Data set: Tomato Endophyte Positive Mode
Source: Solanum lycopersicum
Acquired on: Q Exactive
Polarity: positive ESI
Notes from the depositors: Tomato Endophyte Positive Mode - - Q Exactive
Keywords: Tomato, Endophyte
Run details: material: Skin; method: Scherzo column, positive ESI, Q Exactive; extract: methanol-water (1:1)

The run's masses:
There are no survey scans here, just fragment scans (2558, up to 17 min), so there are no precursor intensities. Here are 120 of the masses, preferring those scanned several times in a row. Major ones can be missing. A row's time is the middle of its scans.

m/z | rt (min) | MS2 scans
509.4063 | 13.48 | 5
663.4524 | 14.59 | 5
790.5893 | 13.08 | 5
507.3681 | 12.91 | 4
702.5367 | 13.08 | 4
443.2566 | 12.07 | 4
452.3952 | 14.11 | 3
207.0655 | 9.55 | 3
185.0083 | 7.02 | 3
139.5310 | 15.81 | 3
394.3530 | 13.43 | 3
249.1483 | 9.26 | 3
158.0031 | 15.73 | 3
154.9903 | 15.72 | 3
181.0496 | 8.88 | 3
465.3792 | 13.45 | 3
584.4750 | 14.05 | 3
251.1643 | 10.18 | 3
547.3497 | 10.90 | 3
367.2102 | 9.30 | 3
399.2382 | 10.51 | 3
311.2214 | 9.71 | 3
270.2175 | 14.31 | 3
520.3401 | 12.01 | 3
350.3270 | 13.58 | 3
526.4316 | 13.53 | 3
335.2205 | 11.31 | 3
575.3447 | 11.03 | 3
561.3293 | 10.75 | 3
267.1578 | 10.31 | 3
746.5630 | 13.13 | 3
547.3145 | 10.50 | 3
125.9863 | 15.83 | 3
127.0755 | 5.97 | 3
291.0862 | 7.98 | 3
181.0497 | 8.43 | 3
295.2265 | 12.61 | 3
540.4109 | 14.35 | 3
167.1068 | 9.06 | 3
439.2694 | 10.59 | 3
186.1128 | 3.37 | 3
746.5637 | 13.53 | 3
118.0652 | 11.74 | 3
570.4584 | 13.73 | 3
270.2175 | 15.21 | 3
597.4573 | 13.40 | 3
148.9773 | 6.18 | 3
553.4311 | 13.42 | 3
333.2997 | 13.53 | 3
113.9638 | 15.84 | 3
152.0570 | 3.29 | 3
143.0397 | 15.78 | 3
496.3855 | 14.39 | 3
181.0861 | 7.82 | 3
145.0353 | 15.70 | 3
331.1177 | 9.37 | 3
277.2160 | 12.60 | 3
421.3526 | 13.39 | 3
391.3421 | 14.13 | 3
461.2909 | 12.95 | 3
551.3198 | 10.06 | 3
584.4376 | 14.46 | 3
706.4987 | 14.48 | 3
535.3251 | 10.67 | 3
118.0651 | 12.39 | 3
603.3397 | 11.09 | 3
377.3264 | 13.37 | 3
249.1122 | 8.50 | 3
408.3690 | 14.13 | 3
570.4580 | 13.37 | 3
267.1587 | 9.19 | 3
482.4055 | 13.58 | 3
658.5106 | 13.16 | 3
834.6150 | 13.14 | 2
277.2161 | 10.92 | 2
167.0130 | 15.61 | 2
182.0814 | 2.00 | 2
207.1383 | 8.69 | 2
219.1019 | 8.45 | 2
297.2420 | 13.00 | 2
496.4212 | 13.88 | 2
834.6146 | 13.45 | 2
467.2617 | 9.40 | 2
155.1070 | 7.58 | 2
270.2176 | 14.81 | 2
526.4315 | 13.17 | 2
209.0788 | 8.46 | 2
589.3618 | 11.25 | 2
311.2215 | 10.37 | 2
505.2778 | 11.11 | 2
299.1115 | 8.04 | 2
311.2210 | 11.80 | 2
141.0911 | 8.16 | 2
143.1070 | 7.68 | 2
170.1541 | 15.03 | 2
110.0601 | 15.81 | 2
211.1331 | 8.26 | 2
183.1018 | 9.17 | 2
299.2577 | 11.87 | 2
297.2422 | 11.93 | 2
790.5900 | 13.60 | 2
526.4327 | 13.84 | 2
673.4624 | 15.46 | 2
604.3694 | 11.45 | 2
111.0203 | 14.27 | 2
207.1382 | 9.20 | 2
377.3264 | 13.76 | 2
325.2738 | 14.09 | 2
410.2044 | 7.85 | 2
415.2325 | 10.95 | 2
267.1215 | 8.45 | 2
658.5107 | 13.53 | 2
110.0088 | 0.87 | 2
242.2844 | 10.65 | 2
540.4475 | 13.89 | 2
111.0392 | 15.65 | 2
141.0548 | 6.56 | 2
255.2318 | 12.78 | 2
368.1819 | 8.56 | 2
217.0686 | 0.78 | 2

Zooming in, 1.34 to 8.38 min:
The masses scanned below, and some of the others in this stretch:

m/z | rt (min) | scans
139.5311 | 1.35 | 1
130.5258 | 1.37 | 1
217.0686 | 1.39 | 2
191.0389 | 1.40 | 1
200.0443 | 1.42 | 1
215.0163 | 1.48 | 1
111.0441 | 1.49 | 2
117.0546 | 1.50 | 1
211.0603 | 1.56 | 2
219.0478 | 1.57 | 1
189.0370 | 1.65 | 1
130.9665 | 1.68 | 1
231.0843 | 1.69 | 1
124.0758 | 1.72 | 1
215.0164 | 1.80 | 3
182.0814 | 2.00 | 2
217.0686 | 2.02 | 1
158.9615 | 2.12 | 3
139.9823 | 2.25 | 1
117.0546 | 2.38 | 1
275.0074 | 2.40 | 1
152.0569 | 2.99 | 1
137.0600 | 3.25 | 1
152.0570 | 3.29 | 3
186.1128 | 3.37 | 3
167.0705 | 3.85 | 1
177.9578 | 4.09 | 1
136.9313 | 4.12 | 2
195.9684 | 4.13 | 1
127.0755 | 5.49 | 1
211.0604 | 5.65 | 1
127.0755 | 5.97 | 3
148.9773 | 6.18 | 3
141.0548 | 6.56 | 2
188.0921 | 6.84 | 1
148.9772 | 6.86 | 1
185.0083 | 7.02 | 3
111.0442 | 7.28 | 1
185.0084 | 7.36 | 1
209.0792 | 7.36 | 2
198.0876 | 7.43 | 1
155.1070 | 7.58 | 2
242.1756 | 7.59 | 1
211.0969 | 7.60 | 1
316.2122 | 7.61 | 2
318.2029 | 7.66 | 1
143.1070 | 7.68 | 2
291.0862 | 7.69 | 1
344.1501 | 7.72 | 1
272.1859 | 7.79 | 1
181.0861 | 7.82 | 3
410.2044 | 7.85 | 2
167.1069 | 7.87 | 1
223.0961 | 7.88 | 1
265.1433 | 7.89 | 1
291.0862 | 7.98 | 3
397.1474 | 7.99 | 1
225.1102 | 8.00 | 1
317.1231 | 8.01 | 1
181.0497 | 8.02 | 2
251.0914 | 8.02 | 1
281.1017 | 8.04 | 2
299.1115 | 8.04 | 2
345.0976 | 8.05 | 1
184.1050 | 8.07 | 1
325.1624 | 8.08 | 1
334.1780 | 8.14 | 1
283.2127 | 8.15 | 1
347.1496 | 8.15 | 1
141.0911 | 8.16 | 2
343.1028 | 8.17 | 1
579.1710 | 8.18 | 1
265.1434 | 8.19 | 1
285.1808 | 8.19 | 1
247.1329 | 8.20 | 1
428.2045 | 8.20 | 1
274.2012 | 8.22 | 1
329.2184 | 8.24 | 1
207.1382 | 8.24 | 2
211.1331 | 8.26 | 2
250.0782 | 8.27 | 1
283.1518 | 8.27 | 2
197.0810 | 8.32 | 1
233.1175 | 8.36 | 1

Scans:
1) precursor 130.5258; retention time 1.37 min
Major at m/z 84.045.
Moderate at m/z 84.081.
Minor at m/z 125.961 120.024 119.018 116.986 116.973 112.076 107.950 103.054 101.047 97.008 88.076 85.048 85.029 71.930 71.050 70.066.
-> Formula: undetermined. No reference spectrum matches.

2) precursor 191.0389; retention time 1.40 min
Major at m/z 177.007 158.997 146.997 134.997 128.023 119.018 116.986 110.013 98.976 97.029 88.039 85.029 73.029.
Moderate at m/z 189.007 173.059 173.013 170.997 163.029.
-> Small ions: 97.029 C5H5O2+, 85.029 C4H5O2+, 73.029 C3H5O2+. Formula: undetermined. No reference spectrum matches.

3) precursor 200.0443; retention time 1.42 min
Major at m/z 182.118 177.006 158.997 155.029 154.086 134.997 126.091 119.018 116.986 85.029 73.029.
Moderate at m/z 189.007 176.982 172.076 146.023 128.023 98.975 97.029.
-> Small ions: 97.029 C5H5O2+. Formula: undetermined. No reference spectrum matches.

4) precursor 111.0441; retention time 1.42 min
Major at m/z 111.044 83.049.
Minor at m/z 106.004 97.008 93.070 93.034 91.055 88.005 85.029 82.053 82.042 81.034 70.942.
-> Ion C6H7O2+, likely [M+H]+ of C6H6O2; structure open. (p = 0.82).
Chance of each structure for C6H6O2 [M+H]+: Hydroquinone, Oc1ccc(O)cc1: 9%; Resorcinol, Oc1cccc(O)c1: 6%; Catechol, Oc1ccccc1O: 6%; 5-Methylfurfural, Cc1ccc(C=O)o1: 4%; none of these: 75%
Peak formulas, by exact mass: 111.044 C6H7O2+ precursor; 83.049 C5H7O+ (CO lost)

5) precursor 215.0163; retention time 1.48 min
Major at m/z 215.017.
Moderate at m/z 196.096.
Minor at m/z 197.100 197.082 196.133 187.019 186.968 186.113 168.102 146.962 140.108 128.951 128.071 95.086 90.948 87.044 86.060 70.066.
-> Small ions: 87.044 C4H7O2+. Formula: undetermined. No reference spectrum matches.

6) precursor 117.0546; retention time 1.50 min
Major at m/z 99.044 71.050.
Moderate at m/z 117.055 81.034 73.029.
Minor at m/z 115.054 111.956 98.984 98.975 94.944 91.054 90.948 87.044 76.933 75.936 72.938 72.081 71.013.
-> Ion C5H9O3+, likely [M+H]+ of C5H8O3; structure open. (p = 0.73).
Peak formulas, by exact mass: 117.055 C5H9O3+ precursor; 99.044 C5H7O2+ (H2O lost); 81.034 C5H5O+ (2 H2O lost); 73.029 C3H5O2+ (C2H4O lost); 71.050 C4H7O+ (CH2O2 lost); 71.013 C3H3O2+ (C2H6O lost)

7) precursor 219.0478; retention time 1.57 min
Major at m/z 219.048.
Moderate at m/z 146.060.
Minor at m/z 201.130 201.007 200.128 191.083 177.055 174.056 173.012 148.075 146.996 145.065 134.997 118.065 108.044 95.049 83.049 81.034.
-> Small ions: 81.034 C5H5O+. Formula: undetermined. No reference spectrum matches.

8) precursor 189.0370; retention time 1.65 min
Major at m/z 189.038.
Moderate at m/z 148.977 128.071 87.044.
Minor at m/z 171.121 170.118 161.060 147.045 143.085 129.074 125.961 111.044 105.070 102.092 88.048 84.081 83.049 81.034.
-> Small ions: 87.044 C4H7O2+. Formula: undetermined. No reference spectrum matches.

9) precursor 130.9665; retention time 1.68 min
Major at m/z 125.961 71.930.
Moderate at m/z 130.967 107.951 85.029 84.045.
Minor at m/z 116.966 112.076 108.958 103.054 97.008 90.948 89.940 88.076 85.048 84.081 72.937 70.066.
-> Reads as inorganic or metal-containing ion. (p = 0.80)

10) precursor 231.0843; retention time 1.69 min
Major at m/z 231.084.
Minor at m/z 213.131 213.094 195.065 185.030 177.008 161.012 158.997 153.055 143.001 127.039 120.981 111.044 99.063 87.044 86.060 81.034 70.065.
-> Small ions: 87.044 C4H7O2+, 86.060 C4H8NO+, 81.034 C5H5O+, 70.065 C4H8N+. Commonly read as 70.065 (proline immonium), though other structures fit. Formula: undetermined. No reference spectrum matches.

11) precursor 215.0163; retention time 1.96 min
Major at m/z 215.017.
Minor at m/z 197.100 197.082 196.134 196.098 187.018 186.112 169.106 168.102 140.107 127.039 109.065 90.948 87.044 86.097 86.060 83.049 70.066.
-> Small ions: 87.044 C4H7O2+. Formula: undetermined. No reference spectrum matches.

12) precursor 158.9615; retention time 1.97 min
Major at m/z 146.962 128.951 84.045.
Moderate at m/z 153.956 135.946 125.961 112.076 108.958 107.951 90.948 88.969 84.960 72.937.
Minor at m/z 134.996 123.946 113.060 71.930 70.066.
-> Reads as salt cluster ion. (p = 0.80)

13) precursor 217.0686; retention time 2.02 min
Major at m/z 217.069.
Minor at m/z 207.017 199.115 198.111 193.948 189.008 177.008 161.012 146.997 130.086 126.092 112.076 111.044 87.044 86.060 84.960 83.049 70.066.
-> Small ions: 112.076 C6H10NO+, 87.044 C4H7O2+, 86.060 C4H8NO+, 70.066 C4H8N+. Commonly read as 70.066 (proline immonium), though other structures fit. Formula: undetermined. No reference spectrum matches.

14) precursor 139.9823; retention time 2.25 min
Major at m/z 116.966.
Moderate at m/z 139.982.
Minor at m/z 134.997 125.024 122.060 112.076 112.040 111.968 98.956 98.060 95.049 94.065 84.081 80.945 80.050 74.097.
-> Reads as inorganic or metal-containing ion. (p = 0.80)

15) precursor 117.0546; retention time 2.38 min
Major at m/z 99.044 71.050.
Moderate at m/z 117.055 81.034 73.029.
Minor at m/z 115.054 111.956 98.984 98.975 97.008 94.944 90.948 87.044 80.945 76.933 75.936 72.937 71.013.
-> Ion C5H9O3+, likely [M+H]+ of C5H8O3; structure open. (p = 0.73).
Peak formulas, by exact mass: 117.055 C5H9O3+ precursor; 99.044 C5H7O2+ (H2O lost); 87.044 C4H7O2+ (CH2O lost); 81.034 C5H5O+ (2 H2O lost); 73.029 C3H5O2+ (C2H4O lost); 71.050 C4H7O+ (CH2O2 lost); 71.013 C3H3O2+ (C2H6O lost)

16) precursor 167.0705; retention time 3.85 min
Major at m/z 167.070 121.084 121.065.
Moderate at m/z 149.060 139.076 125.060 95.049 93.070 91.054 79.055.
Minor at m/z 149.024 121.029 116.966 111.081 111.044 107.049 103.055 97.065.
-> Neutral losses: H2O to 149.060, C2H2O to 125.060, CH2O2 to 121.065, C2H2O3 to 93.070. Small ions: 125.060 C7H9O2+, 121.065 C8H9O+, 111.081 C7H11O+, 111.044 C6H7O2+, 107.049 C7H7O+, 103.055 C8H7+, 97.065 C6H9O+, 95.049 C6H7O+, 93.070 C7H9+, 91.054 C7H7+, 79.055 C6H7+. Commonly read as 91.054 (benzyl or tropylium), though other structures fit. Formula: undetermined. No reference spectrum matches.

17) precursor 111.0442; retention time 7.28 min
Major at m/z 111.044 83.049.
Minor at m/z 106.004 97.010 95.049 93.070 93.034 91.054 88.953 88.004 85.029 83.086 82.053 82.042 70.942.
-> Ion C6H7O2+, likely [M+H]+ of C6H6O2; structure open. (p = 0.82).
Chance of each structure for C6H6O2 [M+H]+: Hydroquinone, Oc1ccc(O)cc1: 9%; Resorcinol, Oc1cccc(O)c1: 6%; Catechol, Oc1ccccc1O: 6%; 5-Methylfurfural, Cc1ccc(C=O)o1: 4%; none of these: 75%
Peak formulas, by exact mass: 111.044 C6H7O2+ precursor; 93.034 C6H5O+ (H2O lost); 83.049 C5H7O+ (CO lost)

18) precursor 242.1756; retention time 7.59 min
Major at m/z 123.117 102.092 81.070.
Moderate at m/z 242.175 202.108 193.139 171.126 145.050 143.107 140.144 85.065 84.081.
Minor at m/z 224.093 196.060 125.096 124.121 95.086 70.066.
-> Ranked ion formulas (unconfirmed): C13H24NO3+, score 0.86. If right, neutral C13H23NO3, [M+H]+. If C13H24NO3+: assigned ions: 143.107 C8H15O2+, 140.144 C9H18N+, 125.096 C8H13O+, 123.117 C9H15+, 102.092 C5H12NO+, 95.086 C7H11+, 85.065 C5H9O+, 84.081 C5H10N+, 81.070 C6H9+, 70.066 C4H8N+. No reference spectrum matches.

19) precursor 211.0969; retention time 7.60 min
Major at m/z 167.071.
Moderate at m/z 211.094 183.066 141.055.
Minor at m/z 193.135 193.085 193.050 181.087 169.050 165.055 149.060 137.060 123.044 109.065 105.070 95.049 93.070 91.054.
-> Ion formula C11H15O4+; adduct and structure open. This scan alone may not settle the call. (p = 0.97).
Peak formulas, by exact mass: 211.094 C11H15O4+ precursor; 193.085 C11H13O3+ (H2O lost); 183.066 C9H11O4+ (C2H4 lost); 181.087 C10H13O3+ (CH2O lost); 169.050 C8H9O4+ (C3H6 lost); 167.071 C9H11O3+ (C2H4O lost); 165.055 C9H9O3+ (C2H6O lost); 149.060 C9H9O2+ (C2H6O2 lost); 141.055 C7H9O3+ (C4H6O lost); 137.060 C8H9O2+ (C3H6O2 lost); 123.044 C7H7O2+ (C4H8O2 lost); 109.065 C7H9O+; 105.070 C8H9+; 95.049 C6H7O+; 93.070 C7H9+; 91.054 C7H7+

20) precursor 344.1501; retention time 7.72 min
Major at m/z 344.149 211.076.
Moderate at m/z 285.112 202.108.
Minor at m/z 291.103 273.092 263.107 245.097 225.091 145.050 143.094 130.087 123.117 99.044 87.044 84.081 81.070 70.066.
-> Tentative composition C19H22NO5+. This scan alone may not settle the call. (p = 0.79).
Peak formulas, by exact mass: 344.149 C19H22NO5+ precursor; 291.103 C19H15O3+ (2 H2O + NH3 lost); 285.112 C17H17O4+ (C2H5NO lost); 273.092 C19H13O2+; 263.107 C18H15O2+; 245.097 C18H13O+; 225.091 C15H13O2+; 211.076 C14H11O2+; 202.108 C9H16NO4+; 145.050 C6H9O4+; 130.087 C6H12NO2+; 123.117 C9H15+; 99.044 C5H7O2+; 87.044 C4H7O2+; 84.081 C5H10N+; 81.070 C6H9+; 70.066 C4H8N+

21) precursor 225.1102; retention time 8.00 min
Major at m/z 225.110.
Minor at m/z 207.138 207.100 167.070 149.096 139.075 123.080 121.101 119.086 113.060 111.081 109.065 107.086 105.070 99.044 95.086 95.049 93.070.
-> Ion C10H18NaO4+, likely [M+Na]+ of C10H18O4; structure open. (p = 0.72).
Peak formulas, by exact mass: 225.110 C10H18NaO4+ precursor; 207.100 C10H16NaO3+ (H2O lost); 149.096 C10H13O+; 139.075 C8H11O2+; 123.080 C8H11O+; 121.101 C9H13+; 119.086 C9H11+; 113.060 C6H9O2+; 111.081 C7H11O+; 109.065 C7H9O+; 107.086 C8H11+; 105.070 C8H9+; 99.044 C5H7O2+; 95.086 C7H11+; 95.049 C6H7O+; 93.070 C7H9+

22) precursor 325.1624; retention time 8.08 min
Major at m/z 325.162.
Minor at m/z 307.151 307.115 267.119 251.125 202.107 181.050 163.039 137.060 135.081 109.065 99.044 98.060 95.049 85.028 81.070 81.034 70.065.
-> Small ions: 109.065 C7H9O+, 98.060 C5H8NO+, 85.028 C4H5O2+, 81.070 C6H9+, 81.034 C5H5O+, 70.065 C4H8N+. Commonly read as 70.065 (proline immonium), though other structures fit. Formula: undetermined. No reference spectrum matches.

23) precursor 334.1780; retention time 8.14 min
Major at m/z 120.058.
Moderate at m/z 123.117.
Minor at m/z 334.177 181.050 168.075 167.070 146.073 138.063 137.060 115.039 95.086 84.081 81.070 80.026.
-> Ion C16H29ClNO4+, likely [M+H]+ of C16H28ClNO4; structure open. (p = 0.77).
Chance of each structure for C16H28ClNO4 [M+H]+: CC1(C)CC(OC(=O)CCCC(=O)O)CC(C)(C)N1CCCl (in silico): 14%; none of these: 86%
Peak formulas, by exact mass: 334.177 C16H29ClNO4+ precursor; 123.117 C9H15+; 120.058 C5H11ClN+; 81.070 C6H9+

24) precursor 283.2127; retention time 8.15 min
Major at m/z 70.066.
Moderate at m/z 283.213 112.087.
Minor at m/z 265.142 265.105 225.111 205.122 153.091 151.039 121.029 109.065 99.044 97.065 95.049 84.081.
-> Ranked ion formulas (unconfirmed): C14H27N4O2+, score 0.61. If right, neutral C14H26N4O2, [M+H]+. If C14H27N4O2+: assigned product ions: 112.087 C5H10N3+, 95.049 C6H7O+, 70.066 C4H8N+. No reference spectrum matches.

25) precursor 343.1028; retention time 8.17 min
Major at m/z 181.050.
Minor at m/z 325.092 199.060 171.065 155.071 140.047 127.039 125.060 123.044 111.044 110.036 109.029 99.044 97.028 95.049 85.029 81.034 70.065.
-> [M+H-H2O]+ of C15H20O10; a weak lead is COc1cc(C(=O)OCC2OC(O)C(O)C(O)C2O)cc(OC)c1O or something close to it. (p = 0.59).
Peak formulas, by exact mass: 325.092 C15H17O8+ (H2O lost); 181.050 C9H9O4+; 171.065 C8H11O4+; 155.071 C8H11O3+; 140.047 C7H8O3+•; 109.029 C6H5O2+; 85.029 C4H5O2+; 81.034 C5H5O+

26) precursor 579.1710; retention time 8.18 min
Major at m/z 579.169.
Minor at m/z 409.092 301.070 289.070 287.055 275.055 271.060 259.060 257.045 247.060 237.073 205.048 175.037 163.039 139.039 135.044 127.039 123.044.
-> Ion C25H32NaO14+, likely [M+Na]+ of C25H32O14; structure open. (p = 0.81).
Peak formulas, by exact mass: 579.169 C25H32NaO14+ precursor; 409.092 C22H17O8+; 287.055 C15H11O6+; 275.055 C14H11O6+; 271.060 C15H11O5+; 259.060 C14H11O5+; 257.045 C14H9O5+; 247.060 C13H11O5+; 237.073 C10H14NaO5+; 205.048 C9H10NaO4+; 175.037 C8H8NaO3+; 163.039 C9H7O3+; 139.039 C7H7O3+; 135.044 C8H7O2+; 127.039 C6H7O3+; 123.044 C7H7O2+

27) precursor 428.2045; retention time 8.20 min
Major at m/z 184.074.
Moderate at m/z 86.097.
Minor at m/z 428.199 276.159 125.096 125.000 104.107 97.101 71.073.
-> Tentatively the lipid LPC 9:1;O2 (C17H34NO9P, [M+H]+). (p = 0.60).
Peak formulas, by exact mass: 184.074 C5H15NO4P+; 125.000 C2H6O4P+; 86.097 C5H12N+

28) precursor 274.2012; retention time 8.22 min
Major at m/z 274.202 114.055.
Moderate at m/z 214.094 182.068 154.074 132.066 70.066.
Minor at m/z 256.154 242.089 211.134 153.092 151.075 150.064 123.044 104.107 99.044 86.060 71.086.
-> Small ions: 132.066 C5H10NO3+, 114.055 C5H8NO2+, 104.107 C5H14NO+, 99.044 C5H7O2+, 86.060 C4H8NO+, 71.086 C5H11+, 70.066 C4H8N+. Commonly read as 70.066 (proline immonium), though other structures fit. Formula: undetermined. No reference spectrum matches.

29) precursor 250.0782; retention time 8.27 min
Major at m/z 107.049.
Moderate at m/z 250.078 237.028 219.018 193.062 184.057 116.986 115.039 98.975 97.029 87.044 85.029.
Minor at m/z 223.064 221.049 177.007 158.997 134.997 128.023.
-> Small ions: 115.039 C5H7O3+, 97.029 C5H5O2+, 87.044 C4H7O2+, 85.029 C4H5O2+. Formula: undetermined. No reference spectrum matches.

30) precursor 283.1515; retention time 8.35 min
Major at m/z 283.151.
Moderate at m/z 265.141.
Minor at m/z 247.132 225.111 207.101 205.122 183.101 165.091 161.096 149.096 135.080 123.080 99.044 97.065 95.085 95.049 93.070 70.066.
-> Ion C13H24NaO5+, likely [M+Na]+ of C13H24O5; structure open. (p = 0.80).
Peak formulas, by exact mass: 283.151 C13H24NaO5+ precursor; 265.141 C13H22NaO4+ (H2O lost); 99.044 C5H7O2+

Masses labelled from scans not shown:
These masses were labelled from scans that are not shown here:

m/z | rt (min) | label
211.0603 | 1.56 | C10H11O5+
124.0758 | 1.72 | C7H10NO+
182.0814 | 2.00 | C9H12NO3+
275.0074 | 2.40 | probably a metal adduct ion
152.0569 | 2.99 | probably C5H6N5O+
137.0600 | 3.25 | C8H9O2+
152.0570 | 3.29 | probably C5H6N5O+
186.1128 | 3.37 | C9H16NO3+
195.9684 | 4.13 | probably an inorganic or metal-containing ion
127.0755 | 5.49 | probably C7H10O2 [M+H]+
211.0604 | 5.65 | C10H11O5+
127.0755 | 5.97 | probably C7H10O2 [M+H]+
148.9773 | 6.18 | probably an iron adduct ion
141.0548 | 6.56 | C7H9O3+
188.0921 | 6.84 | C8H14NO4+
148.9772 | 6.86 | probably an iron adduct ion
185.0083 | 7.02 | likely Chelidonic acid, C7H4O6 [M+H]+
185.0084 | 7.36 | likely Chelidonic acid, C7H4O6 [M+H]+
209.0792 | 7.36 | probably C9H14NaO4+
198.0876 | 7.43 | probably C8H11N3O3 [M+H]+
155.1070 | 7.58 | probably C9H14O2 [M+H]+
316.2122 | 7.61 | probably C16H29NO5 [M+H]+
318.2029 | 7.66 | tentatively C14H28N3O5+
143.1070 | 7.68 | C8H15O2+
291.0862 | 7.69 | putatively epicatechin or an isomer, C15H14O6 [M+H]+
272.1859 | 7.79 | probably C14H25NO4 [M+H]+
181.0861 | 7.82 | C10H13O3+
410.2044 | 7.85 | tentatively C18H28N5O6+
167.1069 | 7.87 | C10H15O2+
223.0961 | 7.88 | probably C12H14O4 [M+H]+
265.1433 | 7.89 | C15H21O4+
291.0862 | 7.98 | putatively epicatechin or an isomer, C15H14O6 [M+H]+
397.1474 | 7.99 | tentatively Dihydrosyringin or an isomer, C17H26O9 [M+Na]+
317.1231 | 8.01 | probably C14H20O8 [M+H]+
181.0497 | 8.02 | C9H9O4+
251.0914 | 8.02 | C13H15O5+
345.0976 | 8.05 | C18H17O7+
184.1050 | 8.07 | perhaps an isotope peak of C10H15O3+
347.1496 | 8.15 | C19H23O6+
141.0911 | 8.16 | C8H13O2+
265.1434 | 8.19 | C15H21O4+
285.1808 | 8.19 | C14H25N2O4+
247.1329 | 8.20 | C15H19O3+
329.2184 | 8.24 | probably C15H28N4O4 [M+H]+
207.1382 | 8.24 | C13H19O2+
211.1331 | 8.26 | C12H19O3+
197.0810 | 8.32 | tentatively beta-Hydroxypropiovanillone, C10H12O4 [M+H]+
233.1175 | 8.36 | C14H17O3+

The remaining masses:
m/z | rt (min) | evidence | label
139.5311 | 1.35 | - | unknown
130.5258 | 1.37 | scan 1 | unknown
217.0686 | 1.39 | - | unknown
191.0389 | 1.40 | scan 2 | unknown
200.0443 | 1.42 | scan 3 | unknown
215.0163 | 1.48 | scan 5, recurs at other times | unknown (perhaps background, or a peak's tail)
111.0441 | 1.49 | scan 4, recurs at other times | probably C6H6O2 [M+H]+ (perhaps background, or a peak's tail)
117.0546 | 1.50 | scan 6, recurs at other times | probably C5H8O3 [M+H]+ (perhaps background, or a peak's tail)
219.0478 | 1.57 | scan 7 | unknown
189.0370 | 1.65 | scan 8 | unknown
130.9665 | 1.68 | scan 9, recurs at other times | probably an inorganic or metal-containing ion (perhaps background, or a peak's tail)
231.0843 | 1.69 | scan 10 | unknown
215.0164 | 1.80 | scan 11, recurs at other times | unknown (perhaps background, or a peak's tail)
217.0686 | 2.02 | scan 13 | unknown
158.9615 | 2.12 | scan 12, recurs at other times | probably a salt cluster ion (perhaps background, or a peak's tail)
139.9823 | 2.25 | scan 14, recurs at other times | probably an inorganic or metal-containing ion (perhaps background, or a peak's tail)
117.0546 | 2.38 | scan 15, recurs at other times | probably C5H8O3 [M+H]+ (perhaps background, or a peak's tail)
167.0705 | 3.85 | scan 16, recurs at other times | unknown (perhaps background, or a peak's tail)
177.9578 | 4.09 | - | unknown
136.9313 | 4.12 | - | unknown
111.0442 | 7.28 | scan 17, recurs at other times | probably C6H6O2 [M+H]+ (perhaps background, or a peak's tail)
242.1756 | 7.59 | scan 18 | unknown
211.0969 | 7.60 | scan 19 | probably C11H15O4+
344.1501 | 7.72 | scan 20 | tentatively C19H22NO5+
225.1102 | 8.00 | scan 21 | probably C10H18O4 [M+Na]+
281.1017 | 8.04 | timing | probably [M+H-2H2O]+ of the molecule that gives 317.1231 (C14H20O8)
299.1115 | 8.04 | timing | probably [M+H-H2O]+ of the molecule that gives 317.1231 (C14H20O8)
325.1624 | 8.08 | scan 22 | unknown
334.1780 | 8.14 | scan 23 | probably C16H28ClNO4 [M+H]+
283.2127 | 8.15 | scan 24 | unknown
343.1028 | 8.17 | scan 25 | tentatively COc1cc(C(=O)OCC2OC(O)C(O)C(O)C2O)cc(OC)c1O or an isomer, C15H20O10 [M+H-H2O]+
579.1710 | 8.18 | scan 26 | probably C25H32O14 [M+Na]+
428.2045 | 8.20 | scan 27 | tentatively LPC 9:1;O2, C17H34NO9P [M+H]+
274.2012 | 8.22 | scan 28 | unknown
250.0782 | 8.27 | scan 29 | unknown
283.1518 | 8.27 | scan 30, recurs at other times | probably C13H24O5 [M+Na]+ (perhaps background, or a peak's tail)

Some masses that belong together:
- At 8.01 min, 3 masses probably come from one molecule, C14H20O8: 317.1231 [M+H]+, 299.1115 [M+H-H2O]+ and 281.1017 [M+H-2H2O]+.